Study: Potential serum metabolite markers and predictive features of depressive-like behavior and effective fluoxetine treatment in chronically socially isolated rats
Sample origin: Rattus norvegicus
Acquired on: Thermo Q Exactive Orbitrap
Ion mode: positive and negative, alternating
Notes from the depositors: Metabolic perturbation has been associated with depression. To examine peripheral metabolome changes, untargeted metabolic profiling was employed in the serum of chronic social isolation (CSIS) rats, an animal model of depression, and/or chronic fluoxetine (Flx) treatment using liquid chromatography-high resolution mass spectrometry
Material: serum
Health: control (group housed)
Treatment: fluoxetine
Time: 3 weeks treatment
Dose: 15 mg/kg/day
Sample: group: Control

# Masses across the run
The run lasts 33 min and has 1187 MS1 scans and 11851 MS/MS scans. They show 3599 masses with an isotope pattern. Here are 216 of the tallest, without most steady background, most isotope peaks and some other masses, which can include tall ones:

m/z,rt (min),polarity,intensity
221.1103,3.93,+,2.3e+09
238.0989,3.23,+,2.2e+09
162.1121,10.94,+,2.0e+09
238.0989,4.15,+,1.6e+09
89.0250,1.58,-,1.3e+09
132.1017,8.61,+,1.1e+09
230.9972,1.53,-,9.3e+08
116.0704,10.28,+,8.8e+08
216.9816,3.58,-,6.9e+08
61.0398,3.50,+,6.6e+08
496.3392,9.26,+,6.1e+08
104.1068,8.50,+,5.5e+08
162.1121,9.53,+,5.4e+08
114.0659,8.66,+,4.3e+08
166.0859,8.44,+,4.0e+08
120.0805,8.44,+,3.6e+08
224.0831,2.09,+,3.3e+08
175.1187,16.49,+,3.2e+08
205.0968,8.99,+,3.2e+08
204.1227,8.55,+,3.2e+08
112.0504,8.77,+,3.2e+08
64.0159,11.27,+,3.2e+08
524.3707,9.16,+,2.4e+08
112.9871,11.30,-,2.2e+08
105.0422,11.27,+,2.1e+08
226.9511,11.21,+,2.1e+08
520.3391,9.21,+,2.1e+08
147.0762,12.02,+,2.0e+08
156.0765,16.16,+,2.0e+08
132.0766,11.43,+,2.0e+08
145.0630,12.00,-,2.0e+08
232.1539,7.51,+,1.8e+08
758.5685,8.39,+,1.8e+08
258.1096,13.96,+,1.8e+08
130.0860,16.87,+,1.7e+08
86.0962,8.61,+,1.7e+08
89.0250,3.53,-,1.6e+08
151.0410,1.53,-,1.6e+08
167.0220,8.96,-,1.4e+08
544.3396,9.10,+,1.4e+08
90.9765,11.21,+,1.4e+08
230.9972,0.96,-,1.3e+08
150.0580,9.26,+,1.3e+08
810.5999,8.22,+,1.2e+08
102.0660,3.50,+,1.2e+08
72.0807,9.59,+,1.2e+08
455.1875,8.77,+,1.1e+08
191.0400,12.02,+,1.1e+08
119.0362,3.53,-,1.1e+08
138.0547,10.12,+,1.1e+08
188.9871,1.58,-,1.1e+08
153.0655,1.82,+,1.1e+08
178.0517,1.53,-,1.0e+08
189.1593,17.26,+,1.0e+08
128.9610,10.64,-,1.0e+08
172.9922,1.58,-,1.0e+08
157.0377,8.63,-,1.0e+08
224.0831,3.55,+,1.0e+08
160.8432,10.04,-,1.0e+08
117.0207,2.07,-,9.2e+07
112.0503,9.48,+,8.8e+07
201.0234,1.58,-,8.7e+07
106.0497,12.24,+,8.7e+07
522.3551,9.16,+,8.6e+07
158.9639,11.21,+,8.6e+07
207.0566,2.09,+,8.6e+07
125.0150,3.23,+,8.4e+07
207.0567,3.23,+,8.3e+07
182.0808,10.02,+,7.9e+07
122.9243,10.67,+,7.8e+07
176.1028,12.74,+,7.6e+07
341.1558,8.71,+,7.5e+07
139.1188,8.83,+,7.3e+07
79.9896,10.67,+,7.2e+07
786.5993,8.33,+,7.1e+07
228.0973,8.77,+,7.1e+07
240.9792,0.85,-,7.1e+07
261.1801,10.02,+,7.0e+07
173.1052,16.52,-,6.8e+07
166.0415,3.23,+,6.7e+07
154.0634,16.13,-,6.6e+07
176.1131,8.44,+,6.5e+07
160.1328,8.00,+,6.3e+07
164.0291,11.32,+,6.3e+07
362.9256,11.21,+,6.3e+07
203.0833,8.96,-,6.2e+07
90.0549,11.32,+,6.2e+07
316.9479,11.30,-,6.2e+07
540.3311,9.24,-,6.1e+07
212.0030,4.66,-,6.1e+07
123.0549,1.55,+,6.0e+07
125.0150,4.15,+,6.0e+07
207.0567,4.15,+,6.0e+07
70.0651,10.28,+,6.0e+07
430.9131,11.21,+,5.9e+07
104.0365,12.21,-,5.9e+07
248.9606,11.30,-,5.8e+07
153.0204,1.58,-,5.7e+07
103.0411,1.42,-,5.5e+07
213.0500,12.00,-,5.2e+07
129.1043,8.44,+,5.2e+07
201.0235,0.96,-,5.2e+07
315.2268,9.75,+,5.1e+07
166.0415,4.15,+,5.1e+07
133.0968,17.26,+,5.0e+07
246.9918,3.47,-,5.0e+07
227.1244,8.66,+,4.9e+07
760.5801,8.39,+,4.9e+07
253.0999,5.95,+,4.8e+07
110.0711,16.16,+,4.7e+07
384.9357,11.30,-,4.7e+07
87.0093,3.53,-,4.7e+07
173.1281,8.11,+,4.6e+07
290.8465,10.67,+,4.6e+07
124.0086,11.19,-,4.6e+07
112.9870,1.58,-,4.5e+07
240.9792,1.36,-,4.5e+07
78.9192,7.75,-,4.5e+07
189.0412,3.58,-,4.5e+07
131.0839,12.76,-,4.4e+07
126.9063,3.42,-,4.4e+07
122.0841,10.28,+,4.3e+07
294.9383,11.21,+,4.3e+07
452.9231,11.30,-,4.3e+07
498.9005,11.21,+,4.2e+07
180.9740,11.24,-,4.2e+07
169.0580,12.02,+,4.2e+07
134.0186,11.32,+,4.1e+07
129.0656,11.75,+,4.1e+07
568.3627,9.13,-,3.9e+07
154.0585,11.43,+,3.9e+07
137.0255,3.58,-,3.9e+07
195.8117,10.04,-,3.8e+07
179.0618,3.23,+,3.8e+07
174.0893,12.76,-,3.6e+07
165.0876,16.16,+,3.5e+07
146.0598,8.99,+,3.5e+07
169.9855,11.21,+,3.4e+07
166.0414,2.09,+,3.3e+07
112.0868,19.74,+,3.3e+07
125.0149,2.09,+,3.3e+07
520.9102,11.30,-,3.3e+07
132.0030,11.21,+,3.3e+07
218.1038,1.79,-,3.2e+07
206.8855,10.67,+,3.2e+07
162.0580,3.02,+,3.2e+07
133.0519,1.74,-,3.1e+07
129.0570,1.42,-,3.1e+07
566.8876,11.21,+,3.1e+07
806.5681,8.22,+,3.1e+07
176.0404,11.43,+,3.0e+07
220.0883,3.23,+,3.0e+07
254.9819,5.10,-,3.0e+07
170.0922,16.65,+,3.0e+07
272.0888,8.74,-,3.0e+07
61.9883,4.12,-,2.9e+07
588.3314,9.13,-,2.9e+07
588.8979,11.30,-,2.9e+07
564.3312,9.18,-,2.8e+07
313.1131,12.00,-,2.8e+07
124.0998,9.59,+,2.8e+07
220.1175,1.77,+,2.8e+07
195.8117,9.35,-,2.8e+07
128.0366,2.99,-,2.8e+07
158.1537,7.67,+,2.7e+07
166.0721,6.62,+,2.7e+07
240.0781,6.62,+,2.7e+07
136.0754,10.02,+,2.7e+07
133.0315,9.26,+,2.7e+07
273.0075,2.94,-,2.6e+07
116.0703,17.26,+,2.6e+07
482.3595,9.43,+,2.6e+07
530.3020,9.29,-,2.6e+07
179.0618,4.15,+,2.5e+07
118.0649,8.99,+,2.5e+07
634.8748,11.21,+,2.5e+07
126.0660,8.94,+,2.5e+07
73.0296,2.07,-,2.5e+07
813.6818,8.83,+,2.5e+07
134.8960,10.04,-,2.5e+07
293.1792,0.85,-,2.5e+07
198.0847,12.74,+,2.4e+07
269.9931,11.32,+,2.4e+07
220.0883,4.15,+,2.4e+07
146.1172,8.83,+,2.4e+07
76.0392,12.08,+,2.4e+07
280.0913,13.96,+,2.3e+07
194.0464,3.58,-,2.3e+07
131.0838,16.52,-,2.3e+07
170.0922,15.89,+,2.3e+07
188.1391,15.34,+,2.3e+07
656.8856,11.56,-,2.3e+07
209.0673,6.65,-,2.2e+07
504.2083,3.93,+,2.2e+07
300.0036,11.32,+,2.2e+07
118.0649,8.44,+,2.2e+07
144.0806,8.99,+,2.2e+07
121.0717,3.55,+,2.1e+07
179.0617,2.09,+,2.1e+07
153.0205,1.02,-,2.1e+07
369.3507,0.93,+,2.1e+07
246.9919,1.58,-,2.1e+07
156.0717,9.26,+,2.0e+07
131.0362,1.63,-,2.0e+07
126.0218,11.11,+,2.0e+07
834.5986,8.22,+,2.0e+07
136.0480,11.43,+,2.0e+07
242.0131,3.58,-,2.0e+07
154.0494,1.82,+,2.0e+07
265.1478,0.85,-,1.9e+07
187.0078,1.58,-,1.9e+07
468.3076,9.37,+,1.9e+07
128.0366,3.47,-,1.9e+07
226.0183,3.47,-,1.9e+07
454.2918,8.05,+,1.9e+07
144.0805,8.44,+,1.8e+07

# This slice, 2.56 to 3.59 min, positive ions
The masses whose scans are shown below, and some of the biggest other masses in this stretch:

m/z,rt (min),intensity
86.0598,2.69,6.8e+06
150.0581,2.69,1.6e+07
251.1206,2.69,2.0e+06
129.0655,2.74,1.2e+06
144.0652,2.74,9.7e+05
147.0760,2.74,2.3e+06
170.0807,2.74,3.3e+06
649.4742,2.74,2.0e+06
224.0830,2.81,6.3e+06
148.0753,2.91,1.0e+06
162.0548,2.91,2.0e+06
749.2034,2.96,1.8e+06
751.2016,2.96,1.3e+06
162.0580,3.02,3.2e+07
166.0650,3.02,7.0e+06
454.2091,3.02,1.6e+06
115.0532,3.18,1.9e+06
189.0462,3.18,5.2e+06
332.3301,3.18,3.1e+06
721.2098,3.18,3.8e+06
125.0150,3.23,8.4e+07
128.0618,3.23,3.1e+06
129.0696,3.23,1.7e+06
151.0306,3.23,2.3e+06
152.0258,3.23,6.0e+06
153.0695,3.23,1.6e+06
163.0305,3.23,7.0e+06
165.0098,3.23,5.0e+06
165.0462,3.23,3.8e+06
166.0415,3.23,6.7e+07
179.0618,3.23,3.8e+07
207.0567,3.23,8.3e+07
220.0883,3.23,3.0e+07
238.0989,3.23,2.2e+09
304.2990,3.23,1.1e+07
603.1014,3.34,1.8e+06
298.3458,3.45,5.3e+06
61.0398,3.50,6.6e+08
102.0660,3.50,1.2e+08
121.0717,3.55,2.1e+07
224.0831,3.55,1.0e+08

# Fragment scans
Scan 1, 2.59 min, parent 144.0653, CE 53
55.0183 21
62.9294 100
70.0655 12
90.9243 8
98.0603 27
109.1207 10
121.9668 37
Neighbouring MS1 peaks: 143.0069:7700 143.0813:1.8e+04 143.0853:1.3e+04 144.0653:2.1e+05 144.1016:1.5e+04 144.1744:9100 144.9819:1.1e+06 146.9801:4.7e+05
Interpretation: Best ion formula, uncertain: C6H10NO3+. Some main peaks are unassigned, so the spectrum may be mixed.

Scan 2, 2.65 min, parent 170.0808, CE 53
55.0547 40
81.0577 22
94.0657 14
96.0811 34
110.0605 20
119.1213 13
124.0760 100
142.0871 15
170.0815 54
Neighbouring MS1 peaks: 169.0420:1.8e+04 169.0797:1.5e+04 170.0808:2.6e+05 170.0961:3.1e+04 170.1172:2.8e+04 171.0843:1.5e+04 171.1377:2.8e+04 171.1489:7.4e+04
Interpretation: The ion is C8H12NO3+.
Fragment ions: 55.0547 = C4H7+ | 94.0657 = C6H8N+ | 96.0811 = C6H10N+ | 110.0605 = C6H8NO+ | 124.0760 = C7H10NO+ | 142.0871 = C7H12NO2+ | 170.0815 = precursor

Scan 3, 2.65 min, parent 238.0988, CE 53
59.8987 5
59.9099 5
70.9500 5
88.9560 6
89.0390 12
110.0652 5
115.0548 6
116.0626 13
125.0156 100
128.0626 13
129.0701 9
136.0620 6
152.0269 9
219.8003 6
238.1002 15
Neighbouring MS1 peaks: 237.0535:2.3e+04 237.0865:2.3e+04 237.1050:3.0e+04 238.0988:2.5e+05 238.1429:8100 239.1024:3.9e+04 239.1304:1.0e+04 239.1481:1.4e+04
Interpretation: The ion is C13H17ClNO+.
Fragment ions: 89.0390 = C7H5+ | 115.0548 = C9H7+ | 116.0626 = C9H8+• | 125.0156 = C7H6Cl+ | 128.0626 = C10H8+• | 129.0701 = C10H9+ | 152.0269 = C8H7ClN+ | 238.1002 = precursor

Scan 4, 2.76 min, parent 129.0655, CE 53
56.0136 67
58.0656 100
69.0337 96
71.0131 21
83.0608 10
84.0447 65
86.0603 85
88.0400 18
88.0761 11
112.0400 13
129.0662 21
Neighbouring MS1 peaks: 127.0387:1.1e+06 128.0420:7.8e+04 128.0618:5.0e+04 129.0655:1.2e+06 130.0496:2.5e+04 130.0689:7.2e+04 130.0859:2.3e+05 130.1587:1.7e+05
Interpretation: [M+H]+ of 5,6-dihydro thymine (C5H8N2O2); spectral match. CC1CNC(=O)NC1=O.
Fragment ions: 56.0136 = C2H2NO+ | 58.0656 = C3H8N+ | 69.0337 = C4H5O+ | 84.0447 = C4H6NO+ | 86.0603 = C4H8NO+ | 112.0400 = C5H6NO2+ | 129.0662 = precursor

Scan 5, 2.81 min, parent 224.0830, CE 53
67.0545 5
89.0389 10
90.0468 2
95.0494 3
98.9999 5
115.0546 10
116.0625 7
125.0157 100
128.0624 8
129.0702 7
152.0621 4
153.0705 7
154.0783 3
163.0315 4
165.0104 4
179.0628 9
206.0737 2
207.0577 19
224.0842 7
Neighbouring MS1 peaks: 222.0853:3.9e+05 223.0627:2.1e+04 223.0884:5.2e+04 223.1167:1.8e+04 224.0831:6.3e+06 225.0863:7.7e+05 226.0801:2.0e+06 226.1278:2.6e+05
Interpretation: C12H14ClNO, [M+H]+: Norketamine or an isomer (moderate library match). c1ccc(Cl)c(C2(N)CCCCC2=O)c1.
Fragment ions: 67.0545 = C5H7+ | 95.0494 = C6H7O+ | 115.0546 = C9H7+ | 125.0157 = C7H6Cl+ | 129.0702 = C10H9+ | 163.0315 = C10H8Cl+ | 165.0104 = C9H6ClO+ | 179.0628 = C11H12Cl+ | 206.0737 = C12H13ClN+ | 207.0577 = C12H12ClO+ | 224.0842 = precursor

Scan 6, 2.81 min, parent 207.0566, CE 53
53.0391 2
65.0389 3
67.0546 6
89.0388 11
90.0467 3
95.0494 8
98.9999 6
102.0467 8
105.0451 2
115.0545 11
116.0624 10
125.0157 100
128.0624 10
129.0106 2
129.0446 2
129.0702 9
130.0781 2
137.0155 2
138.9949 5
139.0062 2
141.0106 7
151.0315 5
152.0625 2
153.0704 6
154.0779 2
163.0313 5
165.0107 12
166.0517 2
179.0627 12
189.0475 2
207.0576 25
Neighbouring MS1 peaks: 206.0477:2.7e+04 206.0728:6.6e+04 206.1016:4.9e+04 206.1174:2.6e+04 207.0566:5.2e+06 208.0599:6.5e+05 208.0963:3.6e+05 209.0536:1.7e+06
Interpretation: The ion is C12H12ClO+.
Fragment ions: 67.0546 = C5H7+ | 89.0388 = C7H5+ | 95.0494 = C6H7O+ | 98.9999 = C5H4Cl+ | 115.0545 = C9H7+ | 116.0624 = C9H8+• | 125.0157 = C7H6Cl+ | 128.0624 = C10H8+• | 129.0702 = C10H9+ | 138.9949 = C7H4ClO+ | 141.0106 = C7H6ClO+ | 151.0315 = C9H8Cl+ | 153.0704 = C12H9+ | 163.0313 = C10H8Cl+ | 165.0107 = C9H6ClO+ | 179.0627 = C11H12Cl+ | 207.0576 = precursor
Ranked candidates for C12H13ClO2 [M+H-H2O]+: 15% 2-(2-chlorophenyl)-2-hydroxycyclohexan-1-one, O=C1CCCCC1(O)c1ccccc1Cl | 85% none of these

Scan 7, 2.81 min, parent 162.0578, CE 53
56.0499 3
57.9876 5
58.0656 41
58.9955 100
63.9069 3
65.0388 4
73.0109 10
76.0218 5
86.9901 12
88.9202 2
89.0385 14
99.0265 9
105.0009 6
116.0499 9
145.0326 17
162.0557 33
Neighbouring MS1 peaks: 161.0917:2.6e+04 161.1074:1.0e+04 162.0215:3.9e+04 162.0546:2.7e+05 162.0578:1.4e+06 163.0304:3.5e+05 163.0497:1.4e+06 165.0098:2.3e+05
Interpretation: Ion C6H12NO2S+, likely [M+H]+ of C6H11NO2S; structure open.
Fragment ions: 58.0656 = C3H8N+ | 58.9955 = C2H3S+ | 65.0388 = C5H5+ | 73.0109 = C3H5S+ | 76.0218 = C2H6NS+ | 86.9901 = C3H3OS+ | 99.0265 = C5H7S+ | 105.0009 = C3H5O2S+ | 145.0326 = C6H9O2S+
Ranked candidates for C6H11NO2S [M+H]+: 29% CC1(C)NC(C(=O)O)CS1 | 24% 2-ethyl-1,3-thiazolidine-4-carboxylic acid, CCC1NC(C(=O)O)CS1 | 4% 6-methylthiomorpholine-3-carboxylic acid, CC1CNC(C(=O)O)CS1 | 43% none of these

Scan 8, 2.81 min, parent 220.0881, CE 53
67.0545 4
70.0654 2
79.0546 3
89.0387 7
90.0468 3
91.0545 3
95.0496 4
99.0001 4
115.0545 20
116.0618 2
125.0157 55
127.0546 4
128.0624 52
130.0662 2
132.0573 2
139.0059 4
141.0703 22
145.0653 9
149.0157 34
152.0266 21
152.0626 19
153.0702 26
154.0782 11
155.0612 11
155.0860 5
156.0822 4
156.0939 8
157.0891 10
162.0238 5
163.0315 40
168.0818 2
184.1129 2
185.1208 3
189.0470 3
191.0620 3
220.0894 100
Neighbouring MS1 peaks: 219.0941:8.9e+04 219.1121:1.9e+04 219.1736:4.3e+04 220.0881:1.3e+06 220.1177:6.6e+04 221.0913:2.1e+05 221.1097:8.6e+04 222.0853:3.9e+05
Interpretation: The ion is C13H15ClN+. Likely class: Benzene and substituted derivatives.
Fragment ions: 67.0545 = C5H7+ | 79.0546 = C6H7+ | 89.0387 = C7H5+ | 91.0545 = C7H7+ | 99.0001 = C5H4Cl+ | 115.0545 = C9H7+ | 125.0157 = C7H6Cl+ | 127.0546 = C10H7+ | 128.0624 = C10H8+• | 132.0573 = C6H11ClN+ | 141.0703 = C11H9+ | 149.0157 = C9H6Cl+ | 152.0266 = C8H7ClN+ | 154.0782 = C12H10+• | 155.0860 = C12H11+ | 156.0939 = C12H12+• | 157.0891 = C11H11N+• | 163.0315 = C10H8Cl+ | 189.0470 = C12H10Cl+ | 191.0620 = C12H12Cl+ | 220.0894 = precursor

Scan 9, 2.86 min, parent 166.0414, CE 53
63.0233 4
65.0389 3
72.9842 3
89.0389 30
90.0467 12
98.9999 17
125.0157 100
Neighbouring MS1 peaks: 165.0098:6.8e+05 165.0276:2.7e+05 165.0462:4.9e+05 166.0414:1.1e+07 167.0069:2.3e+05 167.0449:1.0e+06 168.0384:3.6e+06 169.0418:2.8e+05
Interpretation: The ion is C9H9ClN+.
Fragment ions: 63.0233 = C5H3+ | 89.0389 = C7H5+ | 90.0467 = C7H6+• | 98.9999 = C5H4Cl+ | 125.0157 = C7H6Cl+

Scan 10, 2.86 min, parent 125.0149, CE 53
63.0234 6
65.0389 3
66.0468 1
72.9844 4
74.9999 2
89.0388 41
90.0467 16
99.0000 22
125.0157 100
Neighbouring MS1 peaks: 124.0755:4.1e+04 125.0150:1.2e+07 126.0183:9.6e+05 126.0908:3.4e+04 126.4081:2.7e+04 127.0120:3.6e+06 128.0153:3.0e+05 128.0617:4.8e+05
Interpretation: This mass peaks at the same time as that of scan 3, whose fragments include this mass, so it may be a piece formed before the scan. From this scan alone: The ion is C7H6Cl+.
Fragment ions: 63.0234 = C5H3+ | 65.0389 = C5H5+ | 72.9844 = C3H2Cl+ | 89.0388 = C7H5+ | 90.0467 = C7H6+• | 99.0000 = C5H4Cl+ | 125.0157 = precursor

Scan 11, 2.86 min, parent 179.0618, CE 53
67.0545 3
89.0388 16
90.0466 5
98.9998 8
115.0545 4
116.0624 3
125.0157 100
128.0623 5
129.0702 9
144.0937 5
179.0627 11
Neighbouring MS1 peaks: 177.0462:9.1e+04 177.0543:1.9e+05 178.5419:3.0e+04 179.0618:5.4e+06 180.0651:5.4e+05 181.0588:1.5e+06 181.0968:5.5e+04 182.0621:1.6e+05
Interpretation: The ion is C11H12Cl+. Likely class: Benzene and substituted derivatives. May be an in-source fragment.
Fragment ions: 89.0388 = C7H5+ | 98.9998 = C5H4Cl+ | 115.0545 = C9H7+ | 125.0157 = C7H6Cl+ | 129.0702 = C10H9+ | 179.0627 = precursor

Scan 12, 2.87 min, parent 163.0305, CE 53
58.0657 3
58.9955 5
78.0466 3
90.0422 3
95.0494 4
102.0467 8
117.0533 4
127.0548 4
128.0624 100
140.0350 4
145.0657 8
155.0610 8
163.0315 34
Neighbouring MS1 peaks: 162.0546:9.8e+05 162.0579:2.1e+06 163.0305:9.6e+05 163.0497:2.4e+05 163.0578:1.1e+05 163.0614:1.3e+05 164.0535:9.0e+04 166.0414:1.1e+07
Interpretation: The ion is C10H8Cl+. May be an in-source fragment.
Fragment ions: 127.0548 = C10H7+ | 128.0624 = C10H8+• | 163.0315 = precursor

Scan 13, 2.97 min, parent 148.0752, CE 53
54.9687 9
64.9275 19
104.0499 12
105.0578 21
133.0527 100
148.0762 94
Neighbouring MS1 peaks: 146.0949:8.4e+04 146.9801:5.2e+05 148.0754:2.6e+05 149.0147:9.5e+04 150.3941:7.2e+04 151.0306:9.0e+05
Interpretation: Ion C9H10NO+, likely [M+H]+ of C9H9NO; structure open.
Fragment ions: 104.0499 = C7H6N+ | 105.0578 = C7H7N+• | 133.0527 = C8H7NO+• | 148.0762 = precursor

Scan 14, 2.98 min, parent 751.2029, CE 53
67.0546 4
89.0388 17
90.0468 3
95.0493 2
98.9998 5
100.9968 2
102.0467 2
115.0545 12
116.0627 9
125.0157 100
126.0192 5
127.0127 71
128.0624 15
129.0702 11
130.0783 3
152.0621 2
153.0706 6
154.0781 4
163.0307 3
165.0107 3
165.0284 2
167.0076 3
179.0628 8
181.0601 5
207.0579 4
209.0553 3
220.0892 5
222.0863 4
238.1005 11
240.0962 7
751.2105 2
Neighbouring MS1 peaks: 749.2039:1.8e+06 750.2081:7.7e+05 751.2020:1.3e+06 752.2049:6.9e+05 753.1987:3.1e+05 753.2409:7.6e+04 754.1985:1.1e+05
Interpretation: No formula scored well. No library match.

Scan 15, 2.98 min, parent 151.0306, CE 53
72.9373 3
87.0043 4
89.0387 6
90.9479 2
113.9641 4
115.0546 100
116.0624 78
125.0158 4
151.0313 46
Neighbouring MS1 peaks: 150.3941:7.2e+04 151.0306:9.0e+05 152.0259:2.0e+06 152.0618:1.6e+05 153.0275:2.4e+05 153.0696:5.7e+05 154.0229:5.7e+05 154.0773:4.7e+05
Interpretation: The ion is C9H8Cl+.
Fragment ions: 89.0387 = C7H5+ | 115.0546 = C9H7+ | 116.0624 = C9H8+• | 125.0158 = C7H6Cl+ | 151.0313 = precursor

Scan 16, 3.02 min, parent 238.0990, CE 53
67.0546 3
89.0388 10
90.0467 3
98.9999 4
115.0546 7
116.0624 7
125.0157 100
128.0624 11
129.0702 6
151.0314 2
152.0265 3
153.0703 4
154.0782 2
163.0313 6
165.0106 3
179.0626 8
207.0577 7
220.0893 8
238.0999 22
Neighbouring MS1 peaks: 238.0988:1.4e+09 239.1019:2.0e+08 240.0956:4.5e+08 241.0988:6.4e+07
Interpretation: Putatively Ketamine (C13H16ClNO, [M+H]+): Clc1ccccc1C1(NC)CCCCC1=O.
Fragment ions: 67.0546 = C5H7+ | 89.0388 = C7H5+ | 98.9999 = C5H4Cl+ | 115.0546 = C9H7+ | 125.0157 = C7H6Cl+ chlorobenzyl | 128.0624 = C10H8+• | 129.0702 = C10H9+ | 151.0314 = C9H8Cl+ | 152.0265 = C8H7ClN+ | 163.0313 = C10H8Cl+ | 165.0106 = C9H6ClO+ | 238.0999 = precursor

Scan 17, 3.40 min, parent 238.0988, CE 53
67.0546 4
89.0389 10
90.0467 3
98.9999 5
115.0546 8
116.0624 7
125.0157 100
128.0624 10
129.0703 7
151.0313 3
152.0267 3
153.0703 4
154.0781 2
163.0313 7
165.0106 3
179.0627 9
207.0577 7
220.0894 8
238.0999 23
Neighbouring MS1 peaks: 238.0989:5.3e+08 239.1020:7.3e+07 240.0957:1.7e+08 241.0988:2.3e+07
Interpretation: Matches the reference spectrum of Ketamine. Formula C13H16ClNO, ion [M+H]+, structure CNC1(c2ccccc2Cl)CCCCC1=O.
Fragment ions: 67.0546 = C5H7+ | 89.0389 = C7H5+ | 98.9999 = C5H4Cl+ | 115.0546 = C9H7+ | 125.0157 = C7H6Cl+ chlorobenzyl | 128.0624 = C10H8+• | 129.0703 = C10H9+ | 151.0313 = C9H8Cl+ | 152.0267 = C8H7ClN+ | 163.0313 = C10H8Cl+ | 165.0106 = C9H6ClO+ | 238.0999 = precursor

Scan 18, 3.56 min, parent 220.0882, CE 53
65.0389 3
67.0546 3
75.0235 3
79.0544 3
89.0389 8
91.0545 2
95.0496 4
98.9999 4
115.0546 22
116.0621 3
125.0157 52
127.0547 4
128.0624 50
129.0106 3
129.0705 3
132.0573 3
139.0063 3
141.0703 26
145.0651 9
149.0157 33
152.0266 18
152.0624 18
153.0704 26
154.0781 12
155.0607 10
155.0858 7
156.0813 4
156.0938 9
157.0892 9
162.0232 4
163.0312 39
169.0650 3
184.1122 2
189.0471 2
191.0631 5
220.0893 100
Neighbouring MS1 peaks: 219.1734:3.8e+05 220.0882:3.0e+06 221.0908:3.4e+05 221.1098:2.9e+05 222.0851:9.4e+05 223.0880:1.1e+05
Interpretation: This mass peaks at the same time as that of scan 16, and the two masses fit one molecule, C13H16ClNO, as [M+H]+ there and [M+H-H2O]+ here. [M+H-H2O]+ of C13H16ClNO, probably Ketamine, CNC1(c2ccccc2Cl)CCCCC1=O.
Fragment ions: 65.0389 = C5H5+ | 67.0546 = C5H7+ | 79.0544 = C6H7+ | 89.0389 = C7H5+ | 91.0545 = C7H7+ | 98.9999 = C5H4Cl+ | 115.0546 = C9H7+ | 125.0157 = C7H6Cl+ chlorobenzyl | 127.0547 = C10H7+ | 128.0624 = C10H8+• | 129.0705 = C10H9+ | 132.0573 = C6H11ClN+ | 141.0703 = C11H9+ | 149.0157 = C9H6Cl+ | 152.0266 = C8H7ClN+ | 154.0781 = C12H10+• | 155.0858 = C12H11+ | 156.0938 = C12H12+• | 157.0892 = C11H11N+• | 163.0312 = C10H8Cl+ | 184.1122 = C13H14N+ | 189.0471 = C12H10Cl+ | 191.0631 = C12H12Cl+ | 220.0893 = precursor
Ranked candidates for C13H16ClNO [M+H-H2O]+: 73% Ketamine, CNC1(c2ccccc2Cl)CCCCC1=O | 4% 1-(2-chlorophenyl)-2-methyliminocyclohexan-1-ol, CN=C1CCCCC1(O)c1ccccc1Cl | 23% none of these

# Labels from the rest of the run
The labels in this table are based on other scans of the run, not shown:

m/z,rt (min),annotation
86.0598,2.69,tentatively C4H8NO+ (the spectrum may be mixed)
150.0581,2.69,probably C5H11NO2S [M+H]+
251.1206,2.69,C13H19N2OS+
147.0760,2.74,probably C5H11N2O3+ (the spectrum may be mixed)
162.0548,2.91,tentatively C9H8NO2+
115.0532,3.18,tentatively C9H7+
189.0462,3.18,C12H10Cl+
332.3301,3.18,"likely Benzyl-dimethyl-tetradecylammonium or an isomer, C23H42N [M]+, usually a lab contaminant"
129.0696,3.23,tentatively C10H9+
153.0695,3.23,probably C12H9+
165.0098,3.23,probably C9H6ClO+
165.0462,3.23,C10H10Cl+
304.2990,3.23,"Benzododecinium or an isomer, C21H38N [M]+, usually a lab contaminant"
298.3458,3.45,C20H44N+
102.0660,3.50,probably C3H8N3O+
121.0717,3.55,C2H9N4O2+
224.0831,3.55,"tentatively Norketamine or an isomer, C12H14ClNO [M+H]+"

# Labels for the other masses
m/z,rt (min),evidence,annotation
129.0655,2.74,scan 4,"putatively 5,6-dihydro thymine, C5H8N2O2 [M+H]+"
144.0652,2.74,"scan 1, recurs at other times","tentatively C6H10NO3+ (the spectrum may be mixed) (perhaps background, or a peak's tail)"
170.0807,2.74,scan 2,C8H12NO3+
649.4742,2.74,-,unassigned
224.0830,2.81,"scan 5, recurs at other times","tentatively Norketamine or an isomer, C12H14ClNO [M+H]+ (perhaps background, or a peak's tail)"
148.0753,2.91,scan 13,probably C9H9NO [M+H]+
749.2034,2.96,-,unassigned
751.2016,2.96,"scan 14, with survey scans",probably an isotope peak of 749.2034
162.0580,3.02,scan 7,probably C6H11NO2S [M+H]+
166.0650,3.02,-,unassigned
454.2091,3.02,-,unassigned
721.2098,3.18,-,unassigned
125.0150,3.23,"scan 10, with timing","C7H6Cl+, probably an in-source fragment of the molecule that gives 238.0989 (putatively Ketamine)"
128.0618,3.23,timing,probably an in-source fragment of the molecule that gives 207.0567 (C12H12ClO+)
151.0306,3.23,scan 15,C9H8Cl+
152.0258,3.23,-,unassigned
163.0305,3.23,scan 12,C10H8Cl+
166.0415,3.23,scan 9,C9H9ClN+
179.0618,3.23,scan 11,C11H12Cl+
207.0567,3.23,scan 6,C12H12ClO+
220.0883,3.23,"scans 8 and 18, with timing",probably [M+H-H2O]+ of the molecule that gives 238.0989 (putatively Ketamine)
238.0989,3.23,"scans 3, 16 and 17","putatively Ketamine, C13H16ClNO [M+H]+"
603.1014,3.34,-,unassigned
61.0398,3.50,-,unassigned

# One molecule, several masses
- At 3.23 min, 3 masses probably come from one molecule, putatively Ketamine (C13H16ClNO): 238.0989 [M+H]+, 220.0883 [M+H-H2O]+ and 125.0150 fragment.